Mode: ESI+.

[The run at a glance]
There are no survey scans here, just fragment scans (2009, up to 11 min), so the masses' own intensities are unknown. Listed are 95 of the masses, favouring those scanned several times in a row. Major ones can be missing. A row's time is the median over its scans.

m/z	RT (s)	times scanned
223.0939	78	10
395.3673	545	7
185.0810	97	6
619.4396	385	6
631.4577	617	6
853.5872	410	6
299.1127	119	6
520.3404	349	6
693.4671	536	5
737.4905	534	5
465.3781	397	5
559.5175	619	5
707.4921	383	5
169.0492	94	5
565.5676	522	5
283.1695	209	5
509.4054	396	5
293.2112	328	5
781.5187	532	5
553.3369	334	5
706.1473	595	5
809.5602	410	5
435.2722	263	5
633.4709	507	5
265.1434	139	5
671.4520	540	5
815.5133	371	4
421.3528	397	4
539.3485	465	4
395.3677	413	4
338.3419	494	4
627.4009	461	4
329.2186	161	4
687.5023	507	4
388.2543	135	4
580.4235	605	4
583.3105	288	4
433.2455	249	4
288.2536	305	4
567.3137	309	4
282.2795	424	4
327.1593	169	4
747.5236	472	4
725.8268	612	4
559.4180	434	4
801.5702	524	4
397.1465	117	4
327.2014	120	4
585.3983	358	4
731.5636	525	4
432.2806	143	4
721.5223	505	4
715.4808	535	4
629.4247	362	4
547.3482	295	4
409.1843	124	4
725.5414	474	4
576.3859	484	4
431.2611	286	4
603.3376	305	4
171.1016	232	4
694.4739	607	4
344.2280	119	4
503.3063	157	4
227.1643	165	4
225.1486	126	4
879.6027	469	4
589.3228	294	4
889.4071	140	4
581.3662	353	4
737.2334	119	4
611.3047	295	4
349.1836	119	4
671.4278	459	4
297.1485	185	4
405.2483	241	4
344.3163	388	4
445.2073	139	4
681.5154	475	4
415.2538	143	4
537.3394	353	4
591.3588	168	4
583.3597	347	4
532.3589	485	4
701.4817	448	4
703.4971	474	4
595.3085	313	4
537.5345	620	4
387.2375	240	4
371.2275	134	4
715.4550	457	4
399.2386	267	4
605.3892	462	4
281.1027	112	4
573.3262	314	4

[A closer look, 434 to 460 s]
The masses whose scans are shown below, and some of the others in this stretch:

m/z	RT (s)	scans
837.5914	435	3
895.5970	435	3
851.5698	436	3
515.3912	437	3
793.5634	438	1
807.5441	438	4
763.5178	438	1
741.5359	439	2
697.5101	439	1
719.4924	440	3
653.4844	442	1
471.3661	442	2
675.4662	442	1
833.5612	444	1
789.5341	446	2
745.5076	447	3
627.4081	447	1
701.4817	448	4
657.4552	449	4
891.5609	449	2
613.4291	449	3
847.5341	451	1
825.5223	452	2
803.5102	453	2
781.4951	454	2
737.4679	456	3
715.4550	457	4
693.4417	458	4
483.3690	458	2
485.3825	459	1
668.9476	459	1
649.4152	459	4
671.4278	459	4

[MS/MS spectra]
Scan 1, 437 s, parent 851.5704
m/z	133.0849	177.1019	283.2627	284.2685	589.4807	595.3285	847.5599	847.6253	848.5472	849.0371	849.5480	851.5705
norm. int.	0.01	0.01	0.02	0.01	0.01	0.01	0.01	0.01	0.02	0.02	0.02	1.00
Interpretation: Ion formula probably C42H84NaO15+. Another ion of the same compound would help confirm this.

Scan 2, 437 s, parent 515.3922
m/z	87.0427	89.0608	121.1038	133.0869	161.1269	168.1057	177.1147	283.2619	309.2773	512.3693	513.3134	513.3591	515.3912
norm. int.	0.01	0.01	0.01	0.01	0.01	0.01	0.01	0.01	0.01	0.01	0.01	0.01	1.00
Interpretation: Ion formula probably C27H56NaO7+. This scan alone may not settle the call.

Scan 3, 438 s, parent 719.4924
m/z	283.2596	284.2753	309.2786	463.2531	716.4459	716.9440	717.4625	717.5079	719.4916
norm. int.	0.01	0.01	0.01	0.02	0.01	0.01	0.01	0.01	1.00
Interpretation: Ion formula probably C36H72NaO12+. This scan alone may not settle the call.

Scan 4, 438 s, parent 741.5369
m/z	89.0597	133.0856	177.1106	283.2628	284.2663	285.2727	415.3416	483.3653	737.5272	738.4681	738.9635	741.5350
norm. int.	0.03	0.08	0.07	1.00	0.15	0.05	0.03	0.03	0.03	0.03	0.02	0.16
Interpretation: Tentatively CCCCCCCCCCCCCCCC(=O)OCCOCCOCCOCCOCCOCCOCCOCCOCCOCCOCCO or a related isomer (C38H76O13, [M+H]+). Confidence 0.66.
Fragment ions: 741.5350: C38H77O13+ precursor; 283.2628: C18H35O2+; 133.0856: C6H13O3+

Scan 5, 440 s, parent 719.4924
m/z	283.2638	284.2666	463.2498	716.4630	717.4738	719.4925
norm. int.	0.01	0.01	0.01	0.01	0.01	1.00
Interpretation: Ion formula probably C36H72NaO12+. This scan alone may not settle the call.

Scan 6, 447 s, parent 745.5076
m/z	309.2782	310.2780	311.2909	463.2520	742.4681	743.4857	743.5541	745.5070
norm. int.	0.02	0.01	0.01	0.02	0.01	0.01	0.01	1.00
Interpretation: The ion is C38H74NaO12+. This scan alone may not settle the call.

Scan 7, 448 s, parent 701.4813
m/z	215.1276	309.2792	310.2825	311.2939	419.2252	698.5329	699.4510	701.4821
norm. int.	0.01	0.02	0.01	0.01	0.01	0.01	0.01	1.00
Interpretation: Tentatively CCCCCCCCC=CCCCCCCCC(=O)OCCOCCOCCOCCOCCOCCOCCOCCOCCO or a related isomer (C36H70O11, [M+Na]+). Confidence 0.64.
Fragment ions: 701.4821: C36H70NaO11+ precursor; 419.2252: C18H36NaO9+; 311.2939: C20H39O2+; 309.2792: C20H37O2+; 215.1276: C11H19O4+

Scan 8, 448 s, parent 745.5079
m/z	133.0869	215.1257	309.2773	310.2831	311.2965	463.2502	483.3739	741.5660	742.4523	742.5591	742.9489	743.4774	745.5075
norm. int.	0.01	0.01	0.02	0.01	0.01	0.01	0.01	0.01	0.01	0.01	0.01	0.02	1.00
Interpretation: Ion formula probably C38H74NaO12+. This scan alone may not settle the call.

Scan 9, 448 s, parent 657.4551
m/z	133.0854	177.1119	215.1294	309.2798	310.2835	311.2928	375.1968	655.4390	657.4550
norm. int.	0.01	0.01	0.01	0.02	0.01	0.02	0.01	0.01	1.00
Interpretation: Tentatively CCCCCCCCC=CCCCCCCCC(=O)OCCOCCOCCOCCOCCOCCOCCOCCO or a related isomer (C34H66O10, [M+Na]+).

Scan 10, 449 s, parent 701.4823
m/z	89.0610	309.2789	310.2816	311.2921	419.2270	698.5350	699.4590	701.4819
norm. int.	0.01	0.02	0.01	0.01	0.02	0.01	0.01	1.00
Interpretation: Tentatively CCCCCCCCC=CCCCCCCCC(=O)OCCOCCOCCOCCOCCOCCOCCOCCOCCO or a related isomer (C36H70O11, [M+Na]+). Confidence 0.63.
Fragment ions: 701.4819: C36H70NaO11+ precursor; 419.2270: C20H35O9+; 309.2789: C20H37O2+

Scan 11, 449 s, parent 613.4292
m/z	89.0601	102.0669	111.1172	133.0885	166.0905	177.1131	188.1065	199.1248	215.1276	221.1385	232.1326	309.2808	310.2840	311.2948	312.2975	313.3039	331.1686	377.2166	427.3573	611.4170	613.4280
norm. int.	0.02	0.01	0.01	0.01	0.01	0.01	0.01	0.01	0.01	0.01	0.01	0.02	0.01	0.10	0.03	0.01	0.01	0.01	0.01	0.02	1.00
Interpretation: The ion is C32H62NaO9+. This scan alone may not settle the call.

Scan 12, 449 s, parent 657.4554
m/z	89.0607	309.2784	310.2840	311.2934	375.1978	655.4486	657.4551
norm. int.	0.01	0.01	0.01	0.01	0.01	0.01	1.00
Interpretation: Tentatively CCCCCCCCC=CCCCCCCCC(=O)OCCOCCOCCOCCOCCOCCOCCOCCO or a related isomer (C34H66O10, [M+Na]+). Confidence 0.58. Likely class: Fatty Acyls.
Fragment ions: 375.1978: C16H32NaO8+; 311.2934: C20H39O2+; 309.2784: C20H37O2+

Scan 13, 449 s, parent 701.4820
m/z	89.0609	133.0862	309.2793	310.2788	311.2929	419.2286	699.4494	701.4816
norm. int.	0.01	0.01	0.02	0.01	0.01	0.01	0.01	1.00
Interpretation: Tentatively CCCCCCCCC=CCCCCCCCC(=O)OCCOCCOCCOCCOCCOCCOCCOCCOCCO or a related isomer (C36H70O11, [M+Na]+).

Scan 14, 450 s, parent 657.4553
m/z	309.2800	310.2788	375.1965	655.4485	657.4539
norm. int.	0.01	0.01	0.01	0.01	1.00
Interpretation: The ion is C34H66NaO10+. This scan alone may not settle the call.

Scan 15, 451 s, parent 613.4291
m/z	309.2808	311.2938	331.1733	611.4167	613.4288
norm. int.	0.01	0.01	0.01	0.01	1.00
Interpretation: Ion formula probably C32H62NaO9+. This scan alone may not settle the call.

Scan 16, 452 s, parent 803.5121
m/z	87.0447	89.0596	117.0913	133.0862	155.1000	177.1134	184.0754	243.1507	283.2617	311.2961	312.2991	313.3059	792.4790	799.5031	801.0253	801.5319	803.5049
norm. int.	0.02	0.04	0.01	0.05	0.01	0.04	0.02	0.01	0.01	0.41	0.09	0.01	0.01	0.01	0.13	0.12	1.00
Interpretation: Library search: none. Formula: undetermined. Fragments with one fitting formula: 133.0862 C6H13O3+, 89.0596 C4H9O2+.

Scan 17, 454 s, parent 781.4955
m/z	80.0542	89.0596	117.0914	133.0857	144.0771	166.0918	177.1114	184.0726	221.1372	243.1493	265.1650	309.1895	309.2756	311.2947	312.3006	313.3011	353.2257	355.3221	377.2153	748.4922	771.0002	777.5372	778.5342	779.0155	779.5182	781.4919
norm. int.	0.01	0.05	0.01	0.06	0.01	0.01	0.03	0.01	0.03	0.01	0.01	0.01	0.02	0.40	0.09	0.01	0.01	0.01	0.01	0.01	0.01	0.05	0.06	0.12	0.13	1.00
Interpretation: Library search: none. Formula: undetermined. Fragments with one fitting formula: 133.0857 C6H13O3+, 89.0596 C4H9O2+. Commonly read as 133.0857 (polyethylene glycol unit), though other structures fit.

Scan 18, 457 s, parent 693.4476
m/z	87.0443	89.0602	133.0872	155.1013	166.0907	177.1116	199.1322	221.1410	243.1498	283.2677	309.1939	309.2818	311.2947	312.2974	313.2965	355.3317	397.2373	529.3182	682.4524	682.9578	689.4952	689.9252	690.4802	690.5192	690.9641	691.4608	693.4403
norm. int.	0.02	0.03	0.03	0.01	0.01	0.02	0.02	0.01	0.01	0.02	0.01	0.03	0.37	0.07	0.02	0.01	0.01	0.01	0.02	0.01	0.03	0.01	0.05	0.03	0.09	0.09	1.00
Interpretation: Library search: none. Candidate ion formulas, none certain: C41H61N2O7+ 0.08. Fragments with one fitting formula: 89.0602 C4H9O2+, 87.0443 C4H7O2+.

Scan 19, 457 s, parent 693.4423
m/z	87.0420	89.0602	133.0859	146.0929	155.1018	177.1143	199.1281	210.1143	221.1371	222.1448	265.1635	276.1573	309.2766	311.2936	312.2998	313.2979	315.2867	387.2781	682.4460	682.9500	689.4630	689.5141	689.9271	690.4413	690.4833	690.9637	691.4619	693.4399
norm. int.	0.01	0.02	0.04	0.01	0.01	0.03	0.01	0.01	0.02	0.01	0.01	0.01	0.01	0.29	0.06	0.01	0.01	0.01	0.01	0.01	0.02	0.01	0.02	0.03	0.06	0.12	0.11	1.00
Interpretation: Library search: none. Formula: undetermined. Fragments with one fitting formula: 133.0859 C6H13O3+, 89.0602 C4H9O2+.

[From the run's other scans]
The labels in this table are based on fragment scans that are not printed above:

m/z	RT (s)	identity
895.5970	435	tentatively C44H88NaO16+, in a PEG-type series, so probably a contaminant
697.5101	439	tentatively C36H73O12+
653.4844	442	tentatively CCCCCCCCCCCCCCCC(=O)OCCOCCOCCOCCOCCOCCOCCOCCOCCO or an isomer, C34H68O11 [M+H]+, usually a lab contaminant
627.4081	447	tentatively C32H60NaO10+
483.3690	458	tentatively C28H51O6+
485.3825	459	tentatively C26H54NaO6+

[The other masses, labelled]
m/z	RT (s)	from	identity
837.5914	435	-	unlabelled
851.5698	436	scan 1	tentatively C42H84NaO15+, in a PEG-type series, so probably a contaminant
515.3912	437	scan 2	tentatively C27H56NaO7+, in a PEG-type series, so probably a contaminant
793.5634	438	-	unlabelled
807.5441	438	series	probably a PEG-type polymer or detergent, one of a series with steps of C2H4O
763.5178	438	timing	probably [M+Na]+ of the molecule that gives 741.5359 (C38H76O13), usually a lab contaminant
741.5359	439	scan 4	tentatively CCCCCCCCCCCCCCCC(=O)OCCOCCOCCOCCOCCOCCOCCOCCOCCOCCOCCO or an isomer, C38H76O13 [M+H]+, usually a lab contaminant
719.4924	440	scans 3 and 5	tentatively C36H72NaO12+, in a PEG-type series, so probably a contaminant
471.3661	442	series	probably a PEG-type polymer or detergent, one of a series with steps of C2H4O
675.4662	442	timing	probably [M+Na]+ of the molecule that gives 653.4844 (C34H68O11), usually a lab contaminant
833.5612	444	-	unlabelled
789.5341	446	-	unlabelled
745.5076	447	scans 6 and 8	probably C38H74NaO12+
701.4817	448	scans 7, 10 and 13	tentatively CCCCCCCCC=CCCCCCCCC(=O)OCCOCCOCCOCCOCCOCCOCCOCCOCCO or an isomer, C36H70O11 [M+Na]+, usually a lab contaminant
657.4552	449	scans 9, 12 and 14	tentatively CCCCCCCCC=CCCCCCCCC(=O)OCCOCCOCCOCCOCCOCCOCCOCCO or an isomer, C34H66O10 [M+Na]+, usually a lab contaminant
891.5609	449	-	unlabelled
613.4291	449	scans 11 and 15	probably C32H62NaO9+
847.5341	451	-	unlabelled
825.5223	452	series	probably a PEG-type polymer or detergent, one of a series with steps of C2H4O
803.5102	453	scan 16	unlabelled
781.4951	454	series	probably a PEG-type polymer or detergent, one of a series with steps of C2H4O
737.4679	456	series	probably a PEG-type polymer or detergent, one of a series with steps of C2H4O
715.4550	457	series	probably a PEG-type polymer or detergent, one of a series with steps of C2H4O
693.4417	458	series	probably a PEG-type polymer or detergent, one of a series with steps of C2H4O
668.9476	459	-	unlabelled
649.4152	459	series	probably a PEG-type polymer or detergent, one of a series with steps of C2H4O
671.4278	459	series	probably a PEG-type polymer or detergent, one of a series with steps of C2H4O

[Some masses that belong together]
- At 439 s, 2 masses probably come from one molecule, tentatively CCCCCCCCCCCCCCCC(=O)OCCOCCOCCOCCOCCOCCOCCOCCOCCOCCOCCO or an isomer (C38H76O13), usually a lab contaminant: 741.5359 [M+H]+ and 763.5178 [M+Na]+.
- At 442 s, 2 masses probably come from one molecule, tentatively CCCCCCCCCCCCCCCC(=O)OCCOCCOCCOCCOCCOCCOCCOCCOCCO or an isomer (C34H68O11), usually a lab contaminant: 653.4844 [M+H]+ and 675.4662 [M+Na]+.